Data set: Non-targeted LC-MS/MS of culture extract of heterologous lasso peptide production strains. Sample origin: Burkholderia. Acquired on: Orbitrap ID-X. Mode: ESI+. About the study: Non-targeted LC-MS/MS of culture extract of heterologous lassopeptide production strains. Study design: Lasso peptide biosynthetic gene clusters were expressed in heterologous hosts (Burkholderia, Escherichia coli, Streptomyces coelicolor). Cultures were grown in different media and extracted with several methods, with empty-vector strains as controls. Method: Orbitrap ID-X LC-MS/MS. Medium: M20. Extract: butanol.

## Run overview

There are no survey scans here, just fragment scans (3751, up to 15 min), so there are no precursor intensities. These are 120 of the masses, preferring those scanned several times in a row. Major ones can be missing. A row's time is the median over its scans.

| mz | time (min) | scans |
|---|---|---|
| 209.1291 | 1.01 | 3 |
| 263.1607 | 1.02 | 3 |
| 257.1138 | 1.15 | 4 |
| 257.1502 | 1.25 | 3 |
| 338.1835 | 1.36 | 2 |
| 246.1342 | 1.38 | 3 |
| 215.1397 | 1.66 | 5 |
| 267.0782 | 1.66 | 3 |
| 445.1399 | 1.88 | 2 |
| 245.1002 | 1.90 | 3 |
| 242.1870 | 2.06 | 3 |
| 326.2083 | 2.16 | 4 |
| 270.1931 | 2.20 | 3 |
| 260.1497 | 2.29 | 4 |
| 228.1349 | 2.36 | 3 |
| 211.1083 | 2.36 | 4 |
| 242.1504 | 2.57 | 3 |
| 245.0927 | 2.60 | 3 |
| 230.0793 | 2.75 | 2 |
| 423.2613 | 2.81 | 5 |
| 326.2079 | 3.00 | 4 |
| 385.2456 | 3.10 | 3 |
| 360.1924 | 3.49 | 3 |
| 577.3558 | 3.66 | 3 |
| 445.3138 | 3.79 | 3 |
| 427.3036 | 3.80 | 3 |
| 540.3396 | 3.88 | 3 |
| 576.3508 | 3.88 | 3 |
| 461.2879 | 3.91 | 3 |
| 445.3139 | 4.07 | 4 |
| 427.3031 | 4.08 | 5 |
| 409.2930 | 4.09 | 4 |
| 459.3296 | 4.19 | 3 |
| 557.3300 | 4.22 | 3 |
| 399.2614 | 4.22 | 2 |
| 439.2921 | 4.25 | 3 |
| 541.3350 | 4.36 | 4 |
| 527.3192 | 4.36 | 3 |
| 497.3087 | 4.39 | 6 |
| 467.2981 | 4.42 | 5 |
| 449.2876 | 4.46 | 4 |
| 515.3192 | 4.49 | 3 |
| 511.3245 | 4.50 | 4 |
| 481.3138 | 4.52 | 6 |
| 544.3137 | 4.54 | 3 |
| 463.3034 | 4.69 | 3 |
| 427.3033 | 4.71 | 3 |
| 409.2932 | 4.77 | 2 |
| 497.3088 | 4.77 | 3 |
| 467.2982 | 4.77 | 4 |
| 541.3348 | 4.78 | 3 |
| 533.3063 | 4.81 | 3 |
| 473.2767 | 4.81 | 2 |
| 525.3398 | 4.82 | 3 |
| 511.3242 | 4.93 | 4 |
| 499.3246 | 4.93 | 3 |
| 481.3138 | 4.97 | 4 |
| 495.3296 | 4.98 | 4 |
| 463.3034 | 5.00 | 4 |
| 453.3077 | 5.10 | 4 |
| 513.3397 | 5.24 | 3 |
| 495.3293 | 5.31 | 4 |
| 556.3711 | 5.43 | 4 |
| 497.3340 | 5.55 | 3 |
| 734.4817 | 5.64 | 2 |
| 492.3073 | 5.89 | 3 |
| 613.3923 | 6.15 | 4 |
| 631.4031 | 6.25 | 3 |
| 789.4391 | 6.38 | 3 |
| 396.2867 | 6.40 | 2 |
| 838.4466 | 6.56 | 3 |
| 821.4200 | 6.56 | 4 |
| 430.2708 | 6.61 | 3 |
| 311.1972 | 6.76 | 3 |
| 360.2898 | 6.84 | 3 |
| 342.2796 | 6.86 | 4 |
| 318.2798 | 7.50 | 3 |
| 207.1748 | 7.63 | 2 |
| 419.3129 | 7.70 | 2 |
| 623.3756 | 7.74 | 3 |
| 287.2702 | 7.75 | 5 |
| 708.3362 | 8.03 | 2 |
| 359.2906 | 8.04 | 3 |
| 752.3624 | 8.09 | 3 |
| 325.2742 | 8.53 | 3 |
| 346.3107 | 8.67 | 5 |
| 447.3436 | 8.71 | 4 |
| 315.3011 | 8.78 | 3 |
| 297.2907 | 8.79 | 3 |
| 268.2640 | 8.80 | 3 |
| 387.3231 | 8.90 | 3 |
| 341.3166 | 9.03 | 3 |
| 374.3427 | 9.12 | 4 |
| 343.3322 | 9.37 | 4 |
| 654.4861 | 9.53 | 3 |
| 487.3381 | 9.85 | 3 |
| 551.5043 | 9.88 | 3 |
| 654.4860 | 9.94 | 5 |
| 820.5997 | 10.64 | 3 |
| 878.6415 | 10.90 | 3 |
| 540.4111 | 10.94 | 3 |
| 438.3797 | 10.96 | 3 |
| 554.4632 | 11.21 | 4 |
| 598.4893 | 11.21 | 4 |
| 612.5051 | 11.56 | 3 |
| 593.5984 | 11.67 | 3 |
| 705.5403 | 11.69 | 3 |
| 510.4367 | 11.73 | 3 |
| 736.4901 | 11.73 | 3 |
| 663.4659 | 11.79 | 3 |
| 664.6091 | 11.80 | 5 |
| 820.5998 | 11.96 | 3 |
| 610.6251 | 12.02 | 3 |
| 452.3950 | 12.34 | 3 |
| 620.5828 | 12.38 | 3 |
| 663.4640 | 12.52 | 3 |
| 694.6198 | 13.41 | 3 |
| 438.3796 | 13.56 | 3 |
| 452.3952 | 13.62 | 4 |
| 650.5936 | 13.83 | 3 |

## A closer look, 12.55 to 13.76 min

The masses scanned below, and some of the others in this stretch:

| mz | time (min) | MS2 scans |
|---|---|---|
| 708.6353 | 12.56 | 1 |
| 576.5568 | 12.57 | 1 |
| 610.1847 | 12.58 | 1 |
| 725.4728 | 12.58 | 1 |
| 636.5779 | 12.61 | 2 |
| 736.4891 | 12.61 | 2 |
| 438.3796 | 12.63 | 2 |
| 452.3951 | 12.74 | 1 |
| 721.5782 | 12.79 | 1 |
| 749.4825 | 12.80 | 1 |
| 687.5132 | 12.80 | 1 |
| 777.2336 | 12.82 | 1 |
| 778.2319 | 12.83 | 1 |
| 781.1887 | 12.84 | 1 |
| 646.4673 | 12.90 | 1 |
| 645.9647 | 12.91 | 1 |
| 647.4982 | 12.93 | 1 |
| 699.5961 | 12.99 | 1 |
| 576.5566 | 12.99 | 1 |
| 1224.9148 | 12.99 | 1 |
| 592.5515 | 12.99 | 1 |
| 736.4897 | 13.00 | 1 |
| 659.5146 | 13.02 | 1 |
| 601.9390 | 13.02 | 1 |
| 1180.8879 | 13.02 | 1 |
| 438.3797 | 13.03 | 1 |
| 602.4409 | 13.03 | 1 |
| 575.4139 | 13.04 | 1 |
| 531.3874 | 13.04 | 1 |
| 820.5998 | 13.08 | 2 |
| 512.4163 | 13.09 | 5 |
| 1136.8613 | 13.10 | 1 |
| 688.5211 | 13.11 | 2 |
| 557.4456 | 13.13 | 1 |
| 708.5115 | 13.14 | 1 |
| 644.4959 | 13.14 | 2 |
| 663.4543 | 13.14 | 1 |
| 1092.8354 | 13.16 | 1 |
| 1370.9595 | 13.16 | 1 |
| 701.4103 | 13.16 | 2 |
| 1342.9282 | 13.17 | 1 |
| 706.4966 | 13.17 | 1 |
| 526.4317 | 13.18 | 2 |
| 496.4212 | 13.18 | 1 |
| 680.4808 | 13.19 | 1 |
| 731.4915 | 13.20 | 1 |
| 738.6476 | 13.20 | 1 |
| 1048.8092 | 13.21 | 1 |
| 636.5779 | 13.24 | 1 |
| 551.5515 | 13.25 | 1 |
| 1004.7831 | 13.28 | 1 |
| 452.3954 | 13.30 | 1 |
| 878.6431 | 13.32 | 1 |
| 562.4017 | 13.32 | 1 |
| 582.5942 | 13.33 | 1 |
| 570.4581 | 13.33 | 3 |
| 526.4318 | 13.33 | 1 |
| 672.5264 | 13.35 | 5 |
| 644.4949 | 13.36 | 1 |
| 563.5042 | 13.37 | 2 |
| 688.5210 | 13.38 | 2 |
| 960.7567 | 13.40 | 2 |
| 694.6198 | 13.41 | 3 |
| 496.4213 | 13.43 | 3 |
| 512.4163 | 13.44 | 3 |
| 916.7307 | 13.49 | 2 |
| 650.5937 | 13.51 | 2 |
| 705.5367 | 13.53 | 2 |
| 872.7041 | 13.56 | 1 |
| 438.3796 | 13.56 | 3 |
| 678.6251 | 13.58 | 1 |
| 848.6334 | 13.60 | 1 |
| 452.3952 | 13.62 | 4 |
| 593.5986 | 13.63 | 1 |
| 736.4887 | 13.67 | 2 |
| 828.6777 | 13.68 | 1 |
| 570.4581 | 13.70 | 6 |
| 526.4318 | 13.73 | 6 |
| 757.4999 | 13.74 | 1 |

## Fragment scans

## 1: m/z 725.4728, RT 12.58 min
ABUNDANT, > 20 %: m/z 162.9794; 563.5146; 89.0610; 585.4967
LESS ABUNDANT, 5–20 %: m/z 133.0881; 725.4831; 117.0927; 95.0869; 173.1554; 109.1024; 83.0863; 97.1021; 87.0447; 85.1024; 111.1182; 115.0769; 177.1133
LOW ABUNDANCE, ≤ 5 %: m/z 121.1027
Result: Low-mass fragments fit 87.0447 C4H7O2+, 83.0863 C6H11+. Formula: undetermined. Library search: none.

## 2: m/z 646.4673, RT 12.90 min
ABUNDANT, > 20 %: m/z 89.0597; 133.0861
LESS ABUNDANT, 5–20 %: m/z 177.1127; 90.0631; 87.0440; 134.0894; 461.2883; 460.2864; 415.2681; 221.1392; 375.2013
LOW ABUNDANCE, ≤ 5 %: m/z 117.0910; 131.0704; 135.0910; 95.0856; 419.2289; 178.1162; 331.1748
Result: Low-mass fragments fit 133.0861 C6H13O3+, 89.0597 C4H9O2+, 87.0440 C4H7O2+. Possible markers: 133.0861 (polyethylene glycol unit), 89.0597 (polyethylene glycol unit). Formula: undetermined. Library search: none.

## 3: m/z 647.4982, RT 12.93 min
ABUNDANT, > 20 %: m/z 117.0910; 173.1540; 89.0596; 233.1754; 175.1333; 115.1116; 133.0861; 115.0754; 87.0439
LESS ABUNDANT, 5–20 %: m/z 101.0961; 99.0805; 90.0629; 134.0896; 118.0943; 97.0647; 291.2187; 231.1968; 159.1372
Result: Low-mass fragments fit 173.1540 C10H21O2+, 133.0861 C6H13O3+, 117.0910 C6H13O2+, 115.1116 C7H15O+, 115.0754 C6H11O2+, 101.0961 C6H13O+, 99.0805 C6H11O+, 97.0647 C6H9O+, 89.0596 C4H9O2+, 87.0439 C4H7O2+. Possible markers: 133.0861 (polyethylene glycol unit), 89.0596 (polyethylene glycol unit). Formula: undetermined. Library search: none.

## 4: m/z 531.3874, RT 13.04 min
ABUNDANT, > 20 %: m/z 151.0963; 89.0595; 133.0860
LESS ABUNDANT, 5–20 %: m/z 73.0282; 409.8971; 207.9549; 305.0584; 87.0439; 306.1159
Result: Ion C27H56NaO8+, likely [M+Na]+ of C27H56O8; structure open. Another ion of the same compound would help confirm this. Confidence 0.92.
Peak assignments:
  151.0963: C6H15O4+
  87.0439: C4H7O2+
  73.0282: C3H5O2+

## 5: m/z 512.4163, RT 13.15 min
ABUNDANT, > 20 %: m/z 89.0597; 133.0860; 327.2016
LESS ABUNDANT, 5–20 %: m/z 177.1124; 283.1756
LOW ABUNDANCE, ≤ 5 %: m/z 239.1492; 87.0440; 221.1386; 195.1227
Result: Ion C26H58NO8+, likely [M+NH4]+ of C26H54O8; structure open. Confidence 0.96.
Peak assignments:
  327.2016: C14H31O8+
  283.1756: C12H27O7+
  239.1492: C10H23O6+
  177.1124: C8H17O4+
  133.0860: C6H13O3+
  89.0597: C4H9O2+

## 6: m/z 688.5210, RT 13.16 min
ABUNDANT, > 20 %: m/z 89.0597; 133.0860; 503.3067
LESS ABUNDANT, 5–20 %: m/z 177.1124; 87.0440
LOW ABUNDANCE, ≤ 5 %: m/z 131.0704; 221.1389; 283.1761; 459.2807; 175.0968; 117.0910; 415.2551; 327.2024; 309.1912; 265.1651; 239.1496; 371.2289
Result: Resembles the [M+NH4]+ spectrum of Polidocanol (CCCCCCCCCCCCOCCOCCOCCOCCOCCOCCOCCOCCOCCO, m/z 600.4681); the precursor differs by +C4H8O2. So [M+NH4]+ of C34H70O12. Treat the relationship as a lead only.
Peak assignments:
  503.3067: C22H47O12+
  459.2807: C20H43O11+
  415.2551: C18H39O10+
  371.2289: C16H35O9+
  327.2024: C14H31O8+
  309.1912: C14H29O7+
  283.1761: C12H27O7+
  265.1651: C12H25O6+
  239.1496: C10H23O6+
  221.1389: C10H21O5+
  177.1124: C8H17O4+
  175.0968: C8H15O4+
  133.0860: C6H13O3+
  131.0704: C6H11O3+
  117.0910: C6H13O2+
  89.0597: C4H9O2+
  87.0440: C4H7O2+

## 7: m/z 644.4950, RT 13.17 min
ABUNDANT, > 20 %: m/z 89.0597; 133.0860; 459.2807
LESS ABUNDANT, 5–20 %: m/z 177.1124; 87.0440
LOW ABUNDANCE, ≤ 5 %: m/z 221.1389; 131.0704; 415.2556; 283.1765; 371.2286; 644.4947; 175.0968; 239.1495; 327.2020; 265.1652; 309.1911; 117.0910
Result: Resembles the [M+NH4]+ spectrum of Polidocanol (CCCCCCCCCCCCOCCOCCOCCOCCOCCOCCOCCOCCOCCO, m/z 600.4681); the precursor differs by +C2H4O. So [M+NH4]+ of C32H66O11. Treat the relationship as a lead only.
Peak assignments:
  644.4947: C32H70NO11+ precursor
  459.2807: C20H43O11+
  415.2556: C18H39O10+
  371.2286: C16H35O9+
  327.2020: C14H31O8+
  309.1911: C14H29O7+
  283.1765: C12H27O7+
  265.1652: C12H25O6+
  239.1495: C10H23O6+
  221.1389: C10H21O5+
  177.1124: C8H17O4+
  175.0968: C8H15O4+
  133.0860: C6H13O3+
  131.0704: C6H11O3+
  117.0910: C6H13O2+
  89.0597: C4H9O2+
  87.0440: C4H7O2+

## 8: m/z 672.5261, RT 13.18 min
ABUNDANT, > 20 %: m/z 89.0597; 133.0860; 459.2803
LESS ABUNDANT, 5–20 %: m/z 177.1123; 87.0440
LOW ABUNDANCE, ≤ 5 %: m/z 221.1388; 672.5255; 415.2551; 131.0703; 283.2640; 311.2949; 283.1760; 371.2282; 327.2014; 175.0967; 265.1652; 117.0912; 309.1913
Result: Ion C34H74NO11+, likely [M+NH4]+ of C34H70O11; structure open. Confidence 0.93.
Peak assignments:
  672.5255: C34H74NO11+ precursor
  459.2803: C20H43O11+
  177.1123: C8H17O4+
  133.0860: C6H13O3+
  89.0597: C4H9O2+
  87.0440: C4H7O2+
Ranked candidates for C34H70O11 [M+NH4]+:
  28% CCCCCCCCCCCCCCOCCOCCOCCOCCOCCOCCOCCOCCOCCOCCO
  5% CCCCCCCCCCCCC(C)OCCOCCOCCOCCOCCOCCOCCOCCOCCOCCO (in silico)
  67% none of these

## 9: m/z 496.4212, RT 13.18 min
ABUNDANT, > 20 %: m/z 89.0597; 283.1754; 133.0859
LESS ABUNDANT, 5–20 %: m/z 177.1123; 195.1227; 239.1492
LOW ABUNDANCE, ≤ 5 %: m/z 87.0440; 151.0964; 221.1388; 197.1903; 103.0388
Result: Ion C26H58NO7+, likely [M+NH4]+ of C26H54O7; structure open. Confidence 0.92. Class: Organooxygen compounds.
Peak assignments:
  283.1754: C12H27O7+
  239.1492: C10H23O6+
  195.1227: C8H19O5+

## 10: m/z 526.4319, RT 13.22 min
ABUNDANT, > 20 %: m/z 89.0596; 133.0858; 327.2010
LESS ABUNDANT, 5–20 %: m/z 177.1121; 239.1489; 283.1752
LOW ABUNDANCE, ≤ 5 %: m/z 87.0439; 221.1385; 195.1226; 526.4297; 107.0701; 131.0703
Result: Ion C27H60NO8+, likely [M+NH4]+ of C27H56O8; structure open. Confidence 0.99. Class: Organooxygen compounds.
Peak assignments:
  526.4297: C27H60NO8+ precursor
  327.2010: C14H31O8+
  283.1752: C12H27O7+
  239.1489: C10H23O6+
Ranked candidates for C27H56O8 [M+NH4]+:
  19% CCCCCCCCCCCCCOCCOCCOCCOCCOCCOCCOCCO
  10% CCCCCCCCCCCC(C)OCCOCCOCCOCCOCCOCCOCCO (in silico)
  71% none of these

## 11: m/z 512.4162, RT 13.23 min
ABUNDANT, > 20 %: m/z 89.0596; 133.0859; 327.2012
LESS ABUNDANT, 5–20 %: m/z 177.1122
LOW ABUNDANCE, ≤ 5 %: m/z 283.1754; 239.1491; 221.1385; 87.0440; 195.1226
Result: Ion C26H58NO8+, likely [M+NH4]+ of C26H54O8; structure open. Confidence 0.96. Class: Organooxygen compounds.
Peak assignments:
  327.2012: C14H31O8+
  283.1754: C12H27O7+
  239.1491: C10H23O6+
  177.1122: C8H17O4+
  133.0859: C6H13O3+
  89.0596: C4H9O2+

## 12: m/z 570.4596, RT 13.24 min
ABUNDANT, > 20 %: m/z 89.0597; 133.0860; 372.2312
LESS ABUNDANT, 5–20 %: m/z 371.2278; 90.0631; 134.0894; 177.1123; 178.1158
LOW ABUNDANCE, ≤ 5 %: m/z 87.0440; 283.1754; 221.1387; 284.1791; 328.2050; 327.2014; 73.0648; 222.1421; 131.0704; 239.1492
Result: Ion C29H64NO9+, likely [M+NH4]+ of C29H60O9; structure open. Confidence 0.96.
Peak assignments:
  371.2278: C16H35O9+
  177.1123: C8H17O4+
  133.0860: C6H13O3+
  89.0597: C4H9O2+
  87.0440: C4H7O2+
Ranked candidates for C29H60O9 [M+NH4]+:
  26% CCCCCCCCCCCC(C)OCCOCCOCCOCCOCCOCCOCCOCCO
  14% CCCCCCCCCCCCCOCCOCCOCCOCCOCCOCCOCCOCCO
  4% CCCCCCCCCCC(CC)OCCOCCOCCOCCOCCOCCOCCOCCO (in silico)
  3% CCCCCCC(CCCCCC)OCCOCCOCCOCCOCCOCCOCCOCCO (in silico)
  53% none of these

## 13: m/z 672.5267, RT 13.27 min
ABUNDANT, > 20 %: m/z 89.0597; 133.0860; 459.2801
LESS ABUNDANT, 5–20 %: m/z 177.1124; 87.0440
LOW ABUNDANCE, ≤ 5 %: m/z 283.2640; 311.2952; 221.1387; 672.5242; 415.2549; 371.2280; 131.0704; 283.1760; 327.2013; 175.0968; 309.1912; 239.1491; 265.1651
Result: Ion C34H74NO11+, likely [M+NH4]+ of C34H70O11; structure open. Confidence 0.93.
Peak assignments:
  672.5242: C34H74NO11+ precursor
  459.2801: C20H43O11+
  177.1124: C8H17O4+
  133.0860: C6H13O3+
  89.0597: C4H9O2+
  87.0440: C4H7O2+
Ranked candidates for C34H70O11 [M+NH4]+:
  28% CCCCCCCCCCCCCCOCCOCCOCCOCCOCCOCCOCCOCCOCCOCCO
  5% CCCCCCCCCCCCC(C)OCCOCCOCCOCCOCCOCCOCCOCCOCCOCCO (in silico)
  67% none of these

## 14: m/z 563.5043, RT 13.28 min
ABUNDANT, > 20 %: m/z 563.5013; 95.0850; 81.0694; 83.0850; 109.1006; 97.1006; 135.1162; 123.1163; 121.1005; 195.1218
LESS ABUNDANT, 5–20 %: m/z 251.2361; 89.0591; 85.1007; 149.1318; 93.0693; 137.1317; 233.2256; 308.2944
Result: Ion C36H67O4+, likely [M+H-H2O]+ of C36H68O5; structure open. Confidence 0.92. Class: Glycerolipids.
Peak assignments:
  563.5013: C36H67O4+ precursor
  251.2361: C17H31O+
  233.2256: C17H29+
  149.1318: C11H17+
  137.1317: C10H17+
  135.1162: C10H15+
  123.1163: C9H15+
  121.1005: C9H13+
  109.1006: C8H13+
  97.1006: C7H13+
  95.0850: C7H11+
  93.0693: C7H9+
  85.1007: C6H13+
  83.0850: C6H11+
  81.0694: C6H9+

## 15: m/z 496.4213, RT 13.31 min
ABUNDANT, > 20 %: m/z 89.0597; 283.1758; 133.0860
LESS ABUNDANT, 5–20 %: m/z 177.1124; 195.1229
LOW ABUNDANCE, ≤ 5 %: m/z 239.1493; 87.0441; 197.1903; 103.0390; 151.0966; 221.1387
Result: Ion C26H58NO7+, likely [M+NH4]+ of C26H54O7; structure open. Confidence 0.92. Class: Organooxygen compounds.
Peak assignments:
  283.1758: C12H27O7+
  239.1493: C10H23O6+
  195.1229: C8H19O5+

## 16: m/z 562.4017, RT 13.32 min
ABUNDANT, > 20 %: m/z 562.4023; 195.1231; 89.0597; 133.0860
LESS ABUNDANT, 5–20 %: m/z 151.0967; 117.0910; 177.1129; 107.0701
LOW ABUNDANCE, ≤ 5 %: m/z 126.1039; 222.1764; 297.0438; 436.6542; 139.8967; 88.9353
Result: Low-mass fragments fit 133.0860 C6H13O3+, 117.0910 C6H13O2+, 107.0701 C4H11O3+, 89.0597 C4H9O2+. Possible markers: 133.0860 (polyethylene glycol unit), 89.0597 (polyethylene glycol unit). Formula: undetermined. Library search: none.

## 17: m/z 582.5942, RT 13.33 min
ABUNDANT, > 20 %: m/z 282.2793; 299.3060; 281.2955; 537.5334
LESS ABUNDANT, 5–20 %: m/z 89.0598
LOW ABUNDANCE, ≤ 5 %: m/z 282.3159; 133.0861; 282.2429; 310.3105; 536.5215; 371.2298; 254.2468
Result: [M+NH4]+ of C36H72N2O2; a weak lead is N-[2-(hexadecanoylamino)ethyl]octadecanamide, CCCCCCCCCCCCCCCCCC(=O)NCCNC(=O)CCCCCCCCCCCCCCC or something close to it. Confidence 0.65.
Peak assignments:
  537.5334: C34H69N2O2+ (loss of C2H7N)
  299.3060: C18H39N2O+
  282.2793: C18H36NO+
  281.2955: C18H37N2+

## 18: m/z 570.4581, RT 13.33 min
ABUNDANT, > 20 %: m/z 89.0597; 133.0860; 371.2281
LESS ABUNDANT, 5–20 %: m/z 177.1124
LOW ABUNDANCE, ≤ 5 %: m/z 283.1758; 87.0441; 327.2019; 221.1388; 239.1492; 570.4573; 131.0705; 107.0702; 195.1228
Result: Ion C29H64NO9+, likely [M+NH4]+ of C29H60O9; structure open. Confidence 0.96.
Peak assignments:
  570.4573: C29H64NO9+ precursor
  371.2281: C16H35O9+
  327.2019: C14H31O8+
  283.1758: C12H27O7+
  177.1124: C8H17O4+
  133.0860: C6H13O3+
  89.0597: C4H9O2+
  87.0441: C4H7O2+
Ranked candidates for C29H60O9 [M+NH4]+:
  26% CCCCCCCCCCCC(C)OCCOCCOCCOCCOCCOCCOCCOCCO
  14% CCCCCCCCCCCCCOCCOCCOCCOCCOCCOCCOCCOCCO
  4% CCCCCCCCCCC(CC)OCCOCCOCCOCCOCCOCCOCCOCCO (in silico)
  3% CCCCCCC(CCCCCC)OCCOCCOCCOCCOCCOCCOCCOCCO (in silico)
  53% none of these

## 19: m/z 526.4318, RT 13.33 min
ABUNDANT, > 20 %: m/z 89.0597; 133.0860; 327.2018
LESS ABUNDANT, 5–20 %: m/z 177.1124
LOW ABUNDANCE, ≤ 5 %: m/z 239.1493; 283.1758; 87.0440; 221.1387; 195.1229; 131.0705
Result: Ion C27H60NO8+, likely [M+NH4]+ of C27H56O8; structure open. Confidence 0.99.
Peak assignments:
  327.2018: C14H31O8+
  283.1758: C12H27O7+
  239.1493: C10H23O6+
Ranked candidates for C27H56O8 [M+NH4]+:
  19% CCCCCCCCCCCCCOCCOCCOCCOCCOCCOCCOCCO
  10% CCCCCCCCCCCC(C)OCCOCCOCCOCCOCCOCCOCCO (in silico)
  71% none of these

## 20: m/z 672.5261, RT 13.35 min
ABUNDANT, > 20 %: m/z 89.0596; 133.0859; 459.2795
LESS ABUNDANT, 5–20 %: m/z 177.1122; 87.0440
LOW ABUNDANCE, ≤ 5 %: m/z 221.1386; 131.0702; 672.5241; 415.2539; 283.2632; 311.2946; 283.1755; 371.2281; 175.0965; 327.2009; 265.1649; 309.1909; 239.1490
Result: Ion C34H74NO11+, likely [M+NH4]+ of C34H70O11; structure open. Confidence 0.93. Class: Organooxygen compounds.
Peak assignments:
  672.5241: C34H74NO11+ precursor
  459.2795: C20H43O11+
  177.1122: C8H17O4+
  133.0859: C6H13O3+
  89.0596: C4H9O2+
  87.0440: C4H7O2+
Ranked candidates for C34H70O11 [M+NH4]+:
  28% CCCCCCCCCCCCCCOCCOCCOCCOCCOCCOCCOCCOCCOCCOCCO
  5% CCCCCCCCCCCCC(C)OCCOCCOCCOCCOCCOCCOCCOCCOCCOCCO (in silico)
  67% none of these

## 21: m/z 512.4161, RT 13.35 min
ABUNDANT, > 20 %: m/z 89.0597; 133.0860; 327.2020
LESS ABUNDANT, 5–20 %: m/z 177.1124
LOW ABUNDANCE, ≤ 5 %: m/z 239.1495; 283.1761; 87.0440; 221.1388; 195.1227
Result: Ion C26H58NO8+, likely [M+NH4]+ of C26H54O8; structure open. Confidence 0.96. Class: Organooxygen compounds.
Peak assignments:
  327.2020: C14H31O8+
  283.1761: C12H27O7+
  239.1495: C10H23O6+
  177.1124: C8H17O4+
  133.0860: C6H13O3+
  89.0597: C4H9O2+

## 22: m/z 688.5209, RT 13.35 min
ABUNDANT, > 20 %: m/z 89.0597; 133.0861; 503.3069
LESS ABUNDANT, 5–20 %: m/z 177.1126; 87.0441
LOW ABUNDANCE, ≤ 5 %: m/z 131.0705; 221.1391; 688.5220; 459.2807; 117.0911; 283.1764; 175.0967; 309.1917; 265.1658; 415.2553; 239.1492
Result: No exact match. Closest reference: Polidocanol, CCCCCCCCCCCCOCCOCCOCCOCCOCCOCCOCCOCCOCCO ([M+NH4]+ 600.4681), shifted by +88.0524 (+C4H8O2). Ion C34H74NO12+, neutral C34H70O12. Treat the relationship as a lead only.
Peak assignments:
  688.5220: C34H74NO12+ precursor
  503.3069: C22H47O12+
  459.2807: C20H43O11+
  415.2553: C18H39O10+
  309.1917: C14H29O7+
  283.1764: C12H27O7+
  265.1658: C12H25O6+
  239.1492: C10H23O6+
  221.1391: C10H21O5+
  177.1126: C8H17O4+
  175.0967: C8H15O4+
  133.0861: C6H13O3+
  131.0705: C6H11O3+
  117.0911: C6H13O2+
  89.0597: C4H9O2+
  87.0441: C4H7O2+

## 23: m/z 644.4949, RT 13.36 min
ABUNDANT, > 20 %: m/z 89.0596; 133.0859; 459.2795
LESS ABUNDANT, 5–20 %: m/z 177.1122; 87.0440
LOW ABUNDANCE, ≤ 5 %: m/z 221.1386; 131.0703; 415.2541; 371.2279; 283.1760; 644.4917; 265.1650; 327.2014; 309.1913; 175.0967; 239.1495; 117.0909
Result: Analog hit: Polidocanol | CCCCCCCCCCCCOCCOCCOCCOCCOCCOCCOCCOCCOCCO | [M+NH4]+ | delta +44.0262 | +C2H4O. So [M+NH4]+ of C32H66O11. The formula is firmer than the structure.
Peak assignments:
  644.4917: C32H70NO11+ precursor
  459.2795: C20H43O11+
  415.2541: C18H39O10+
  371.2279: C16H35O9+
  327.2014: C14H31O8+
  309.1913: C14H29O7+
  283.1760: C12H27O7+
  265.1650: C12H25O6+
  239.1495: C10H23O6+
  221.1386: C10H21O5+
  177.1122: C8H17O4+
  175.0967: C8H15O4+
  133.0859: C6H13O3+
  131.0703: C6H11O3+
  117.0909: C6H13O2+
  89.0596: C4H9O2+
  87.0440: C4H7O2+

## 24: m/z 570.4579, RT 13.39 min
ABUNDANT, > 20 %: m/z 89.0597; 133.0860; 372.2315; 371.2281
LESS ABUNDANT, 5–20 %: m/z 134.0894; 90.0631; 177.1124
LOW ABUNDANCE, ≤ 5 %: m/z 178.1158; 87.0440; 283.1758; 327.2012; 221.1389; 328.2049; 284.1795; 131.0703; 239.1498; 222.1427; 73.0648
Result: Ion C29H64NO9+, likely [M+NH4]+ of C29H60O9; structure open. Confidence 0.96.
Peak assignments:
  371.2281: C16H35O9+
  177.1124: C8H17O4+
  133.0860: C6H13O3+
  89.0597: C4H9O2+
  87.0440: C4H7O2+
Ranked candidates for C29H60O9 [M+NH4]+:
  26% CCCCCCCCCCCC(C)OCCOCCOCCOCCOCCOCCOCCOCCO
  14% CCCCCCCCCCCCCOCCOCCOCCOCCOCCOCCOCCOCCO
  4% CCCCCCCCCCC(CC)OCCOCCOCCOCCOCCOCCOCCOCCO (in silico)
  3% CCCCCCC(CCCCCC)OCCOCCOCCOCCOCCOCCOCCOCCO (in silico)
  53% none of these

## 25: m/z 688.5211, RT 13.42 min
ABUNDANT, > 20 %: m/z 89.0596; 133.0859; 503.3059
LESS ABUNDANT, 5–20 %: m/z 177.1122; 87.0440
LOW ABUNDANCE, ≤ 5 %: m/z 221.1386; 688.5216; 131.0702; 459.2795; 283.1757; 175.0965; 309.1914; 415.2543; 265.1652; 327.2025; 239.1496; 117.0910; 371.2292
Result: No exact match. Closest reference: Polidocanol, CCCCCCCCCCCCOCCOCCOCCOCCOCCOCCOCCOCCOCCO ([M+NH4]+ 600.4681), shifted by +88.0524 (+C4H8O2). Ion C34H74NO12+, neutral C34H70O12. The scaffold is a hypothesis.
Peak assignments:
  688.5216: C34H74NO12+ precursor
  503.3059: C22H47O12+
  459.2795: C20H43O11+
  415.2543: C18H39O10+
  371.2292: C16H35O9+
  327.2025: C14H31O8+
  309.1914: C14H29O7+
  283.1757: C12H27O7+
  265.1652: C12H25O6+
  239.1496: C10H23O6+
  221.1386: C10H21O5+
  177.1122: C8H17O4+
  175.0965: C8H15O4+
  133.0859: C6H13O3+
  131.0702: C6H11O3+
  117.0910: C6H13O2+
  89.0596: C4H9O2+
  87.0440: C4H7O2+

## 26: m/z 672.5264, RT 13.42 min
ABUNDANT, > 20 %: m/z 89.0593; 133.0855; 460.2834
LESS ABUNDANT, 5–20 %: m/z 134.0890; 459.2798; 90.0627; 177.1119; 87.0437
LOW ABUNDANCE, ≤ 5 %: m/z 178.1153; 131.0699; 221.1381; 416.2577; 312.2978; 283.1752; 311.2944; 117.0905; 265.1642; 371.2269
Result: Ion C34H74NO11+, likely [M+NH4]+ of C34H70O11; structure open. Confidence 0.90. Class: Organooxygen compounds.
Peak assignments:
  459.2798: C20H43O11+
  177.1119: C8H17O4+
  133.0855: C6H13O3+
  89.0593: C4H9O2+
  87.0437: C4H7O2+
Ranked candidates for C34H70O11 [M+NH4]+:
  28% CCCCCCCCCCCCCCOCCOCCOCCOCCOCCOCCOCCOCCOCCOCCO
  5% CCCCCCCCCCCCC(C)OCCOCCOCCOCCOCCOCCOCCOCCOCCOCCO (in silico)
  67% none of these

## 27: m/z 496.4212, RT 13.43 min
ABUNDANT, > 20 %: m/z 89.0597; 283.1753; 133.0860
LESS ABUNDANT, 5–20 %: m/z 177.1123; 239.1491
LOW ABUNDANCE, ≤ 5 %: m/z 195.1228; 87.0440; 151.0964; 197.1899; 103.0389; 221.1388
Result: Ion C26H58NO7+, likely [M+NH4]+ of C26H54O7; structure open. Confidence 0.92.
Peak assignments:
  283.1753: C12H27O7+
  239.1491: C10H23O6+
  195.1228: C8H19O5+

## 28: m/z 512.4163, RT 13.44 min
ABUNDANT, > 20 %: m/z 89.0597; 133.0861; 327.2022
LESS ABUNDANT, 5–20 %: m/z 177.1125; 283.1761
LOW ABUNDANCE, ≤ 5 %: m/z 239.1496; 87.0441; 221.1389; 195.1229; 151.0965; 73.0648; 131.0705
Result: Ion C26H58NO8+, likely [M+NH4]+ of C26H54O8; structure open. Confidence 0.96.
Peak assignments:
  327.2022: C14H31O8+
  283.1761: C12H27O7+
  239.1496: C10H23O6+
  177.1125: C8H17O4+
  133.0861: C6H13O3+
  89.0597: C4H9O2+

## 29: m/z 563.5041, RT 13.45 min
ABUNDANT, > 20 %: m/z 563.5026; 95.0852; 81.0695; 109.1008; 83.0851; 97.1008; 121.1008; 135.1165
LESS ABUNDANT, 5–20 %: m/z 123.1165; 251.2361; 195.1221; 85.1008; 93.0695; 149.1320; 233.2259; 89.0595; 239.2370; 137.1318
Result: Ion C36H67O4+, likely [M+H-H2O]+ of C36H68O5; structure open. Confidence 0.92.
Peak assignments:
  563.5026: C36H67O4+ precursor
  251.2361: C17H31O+
  239.2370: C16H31O+
  233.2259: C17H29+
  149.1320: C11H17+
  137.1318: C10H17+
  135.1165: C10H15+
  123.1165: C9H15+
  121.1008: C9H13+
  109.1008: C8H13+
  97.1008: C7H13+
  95.0852: C7H11+
  93.0695: C7H9+
  85.1008: C6H13+
  83.0851: C6H11+
  81.0695: C6H9+

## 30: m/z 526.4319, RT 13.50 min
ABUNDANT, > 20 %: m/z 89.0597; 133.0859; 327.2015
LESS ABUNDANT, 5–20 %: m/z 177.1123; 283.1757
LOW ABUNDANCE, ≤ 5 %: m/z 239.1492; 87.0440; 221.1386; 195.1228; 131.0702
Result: Ion C27H60NO8+, likely [M+NH4]+ of C27H56O8; structure open. Confidence 0.99.
Peak assignments:
  327.2015: C14H31O8+
  283.1757: C12H27O7+
  239.1492: C10H23O6+
Ranked candidates for C27H56O8 [M+NH4]+:
  19% CCCCCCCCCCCCCOCCOCCOCCOCCOCCOCCOCCO
  10% CCCCCCCCCCCC(C)OCCOCCOCCOCCOCCOCCOCCO (in silico)
  71% none of these

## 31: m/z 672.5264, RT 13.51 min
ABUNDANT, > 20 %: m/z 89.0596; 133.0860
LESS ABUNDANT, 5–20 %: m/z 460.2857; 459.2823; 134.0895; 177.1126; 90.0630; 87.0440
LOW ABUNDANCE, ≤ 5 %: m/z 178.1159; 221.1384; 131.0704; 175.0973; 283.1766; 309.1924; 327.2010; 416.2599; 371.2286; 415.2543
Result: Ion C34H74NO11+, likely [M+NH4]+ of C34H70O11; structure open. Confidence 0.91.
Peak assignments:
  459.2823: C20H43O11+
  177.1126: C8H17O4+
  133.0860: C6H13O3+
  89.0596: C4H9O2+
  87.0440: C4H7O2+
Ranked candidates for C34H70O11 [M+NH4]+:
  28% CCCCCCCCCCCCCCOCCOCCOCCOCCOCCOCCOCCOCCOCCOCCO
  5% CCCCCCCCCCCCC(C)OCCOCCOCCOCCOCCOCCOCCOCCOCCOCCO (in silico)
  67% none of these

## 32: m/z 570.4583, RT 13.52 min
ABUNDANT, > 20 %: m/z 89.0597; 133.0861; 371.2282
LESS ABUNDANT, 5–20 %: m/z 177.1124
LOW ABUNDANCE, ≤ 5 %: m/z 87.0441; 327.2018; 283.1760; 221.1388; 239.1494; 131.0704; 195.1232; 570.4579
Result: Ion C29H64NO9+, likely [M+NH4]+ of C29H60O9; structure open. Confidence 0.96.
Peak assignments:
  570.4579: C29H64NO9+ precursor
  371.2282: C16H35O9+
  327.2018: C14H31O8+
  283.1760: C12H27O7+
  177.1124: C8H17O4+
  133.0861: C6H13O3+
  89.0597: C4H9O2+
  87.0441: C4H7O2+
Ranked candidates for C29H60O9 [M+NH4]+:
  26% CCCCCCCCCCCC(C)OCCOCCOCCOCCOCCOCCOCCOCCO
  14% CCCCCCCCCCCCCOCCOCCOCCOCCOCCOCCOCCOCCO
  4% CCCCCCCCCCC(CC)OCCOCCOCCOCCOCCOCCOCCOCCO (in silico)
  3% CCCCCCC(CCCCCC)OCCOCCOCCOCCOCCOCCOCCOCCO (in silico)
  53% none of these

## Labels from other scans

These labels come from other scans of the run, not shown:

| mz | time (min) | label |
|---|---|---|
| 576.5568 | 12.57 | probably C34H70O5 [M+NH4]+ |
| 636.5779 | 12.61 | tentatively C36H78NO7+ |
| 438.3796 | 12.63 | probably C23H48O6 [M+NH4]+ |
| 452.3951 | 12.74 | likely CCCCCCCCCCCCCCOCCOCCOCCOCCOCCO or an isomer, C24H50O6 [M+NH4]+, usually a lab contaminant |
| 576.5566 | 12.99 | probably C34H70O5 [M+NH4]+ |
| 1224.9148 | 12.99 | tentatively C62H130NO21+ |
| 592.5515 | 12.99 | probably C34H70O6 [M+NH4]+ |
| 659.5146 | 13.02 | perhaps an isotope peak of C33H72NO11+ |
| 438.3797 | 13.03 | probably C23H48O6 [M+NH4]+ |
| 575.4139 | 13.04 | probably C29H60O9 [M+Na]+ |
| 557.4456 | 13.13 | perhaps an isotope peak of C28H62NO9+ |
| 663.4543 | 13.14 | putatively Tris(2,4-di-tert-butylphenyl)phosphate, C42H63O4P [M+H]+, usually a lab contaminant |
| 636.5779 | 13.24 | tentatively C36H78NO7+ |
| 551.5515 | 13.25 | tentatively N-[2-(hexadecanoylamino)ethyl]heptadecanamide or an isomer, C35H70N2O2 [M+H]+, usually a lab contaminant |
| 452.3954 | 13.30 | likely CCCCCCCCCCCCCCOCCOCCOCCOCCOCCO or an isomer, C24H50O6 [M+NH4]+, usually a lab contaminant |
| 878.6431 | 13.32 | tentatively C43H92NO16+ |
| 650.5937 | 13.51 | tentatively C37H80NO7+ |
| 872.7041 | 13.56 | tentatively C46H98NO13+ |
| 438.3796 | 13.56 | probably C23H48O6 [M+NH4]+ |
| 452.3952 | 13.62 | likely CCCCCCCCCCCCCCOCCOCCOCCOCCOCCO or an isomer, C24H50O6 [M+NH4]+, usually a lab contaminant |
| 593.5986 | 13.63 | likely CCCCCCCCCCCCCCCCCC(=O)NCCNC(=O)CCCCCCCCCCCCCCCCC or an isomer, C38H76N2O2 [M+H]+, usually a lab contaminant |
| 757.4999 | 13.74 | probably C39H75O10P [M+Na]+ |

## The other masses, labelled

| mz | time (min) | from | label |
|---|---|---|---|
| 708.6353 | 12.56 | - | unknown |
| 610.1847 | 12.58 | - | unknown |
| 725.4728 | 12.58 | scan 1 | unknown |
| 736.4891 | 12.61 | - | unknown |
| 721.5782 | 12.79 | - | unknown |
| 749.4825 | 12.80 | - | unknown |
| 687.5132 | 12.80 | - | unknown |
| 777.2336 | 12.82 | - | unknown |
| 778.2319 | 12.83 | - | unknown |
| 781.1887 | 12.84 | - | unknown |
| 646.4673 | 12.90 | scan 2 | unknown |
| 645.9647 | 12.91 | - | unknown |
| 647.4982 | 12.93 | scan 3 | unknown |
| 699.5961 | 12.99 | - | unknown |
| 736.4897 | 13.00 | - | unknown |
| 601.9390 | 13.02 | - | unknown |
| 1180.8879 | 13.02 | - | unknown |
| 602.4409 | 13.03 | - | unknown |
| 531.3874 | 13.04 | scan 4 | probably C27H56O8 [M+Na]+ |
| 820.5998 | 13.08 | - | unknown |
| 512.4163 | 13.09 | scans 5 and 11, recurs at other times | probably C26H54O8 [M+NH4]+ (perhaps background, or a peak's tail) |
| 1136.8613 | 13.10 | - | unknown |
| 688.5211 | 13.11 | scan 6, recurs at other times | probably C34H70O12 [M+NH4]+ (perhaps background, or a peak's tail) |
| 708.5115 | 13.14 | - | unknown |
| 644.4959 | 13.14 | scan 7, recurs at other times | probably C32H66O11 [M+NH4]+ (perhaps background, or a peak's tail) |
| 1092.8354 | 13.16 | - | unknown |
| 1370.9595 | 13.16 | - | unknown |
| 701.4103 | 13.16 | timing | probably [M+K]+ of the molecule that gives 663.4543 (putatively Tris(2,4-di-tert-butylphenyl)phosphate), usually a lab contaminant |
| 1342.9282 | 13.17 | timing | probably [2M+NH4]+ of the molecule that gives 663.4543 (putatively Tris(2,4-di-tert-butylphenyl)phosphate), usually a lab contaminant |
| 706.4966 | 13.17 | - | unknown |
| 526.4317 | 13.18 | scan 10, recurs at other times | probably C27H56O8 [M+NH4]+ (perhaps background, or a peak's tail) |
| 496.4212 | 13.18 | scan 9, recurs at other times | probably C26H54O7 [M+NH4]+ (perhaps background, or a peak's tail) |
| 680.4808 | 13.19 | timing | probably [M+NH4]+ of the molecule that gives 663.4543 (putatively Tris(2,4-di-tert-butylphenyl)phosphate), usually a lab contaminant |
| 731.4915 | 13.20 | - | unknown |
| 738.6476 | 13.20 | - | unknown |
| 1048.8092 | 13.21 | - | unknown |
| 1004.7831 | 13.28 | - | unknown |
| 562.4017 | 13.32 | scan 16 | unknown |
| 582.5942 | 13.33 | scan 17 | tentatively N-[2-(hexadecanoylamino)ethyl]octadecanamide or an isomer, C36H72N2O2 [M+NH4]+, usually a lab contaminant |
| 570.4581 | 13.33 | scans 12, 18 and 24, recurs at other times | probably C29H60O9 [M+NH4]+ (perhaps background, or a peak's tail) |
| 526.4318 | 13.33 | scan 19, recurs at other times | probably C27H56O8 [M+NH4]+ (perhaps background, or a peak's tail) |
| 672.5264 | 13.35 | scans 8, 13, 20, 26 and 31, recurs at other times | probably C34H70O11 [M+NH4]+ (perhaps background, or a peak's tail) |
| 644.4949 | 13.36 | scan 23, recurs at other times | probably C32H66O11 [M+NH4]+ (perhaps background, or a peak's tail) |
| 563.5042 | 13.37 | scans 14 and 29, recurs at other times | probably C36H68O5 [M+H-H2O]+ (perhaps background, or a peak's tail) |
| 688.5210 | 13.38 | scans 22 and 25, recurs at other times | probably C34H70O12 [M+NH4]+ (perhaps background, or a peak's tail) |
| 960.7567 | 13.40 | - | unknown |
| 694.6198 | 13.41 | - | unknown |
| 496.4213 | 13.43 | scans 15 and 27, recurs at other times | probably C26H54O7 [M+NH4]+ (perhaps background, or a peak's tail) |
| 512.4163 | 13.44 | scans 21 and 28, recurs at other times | probably C26H54O8 [M+NH4]+ (perhaps background, or a peak's tail) |
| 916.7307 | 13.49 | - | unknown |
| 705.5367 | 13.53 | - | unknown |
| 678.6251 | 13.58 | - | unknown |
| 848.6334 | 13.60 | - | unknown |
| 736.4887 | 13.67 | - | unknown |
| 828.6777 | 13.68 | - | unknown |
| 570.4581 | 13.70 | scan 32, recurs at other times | probably C29H60O9 [M+NH4]+ (perhaps background, or a peak's tail) |
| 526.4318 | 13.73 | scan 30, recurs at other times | probably C27H56O8 [M+NH4]+ (perhaps background, or a peak's tail) |

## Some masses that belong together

- At 13.14 min, 4 masses probably come from one molecule, putatively Tris(2,4-di-tert-butylphenyl)phosphate (C42H63O4P), usually a lab contaminant: 663.4543 [M+H]+, 680.4808 [M+NH4]+, 701.4103 [M+K]+ and 1342.9282 [2M+NH4]+.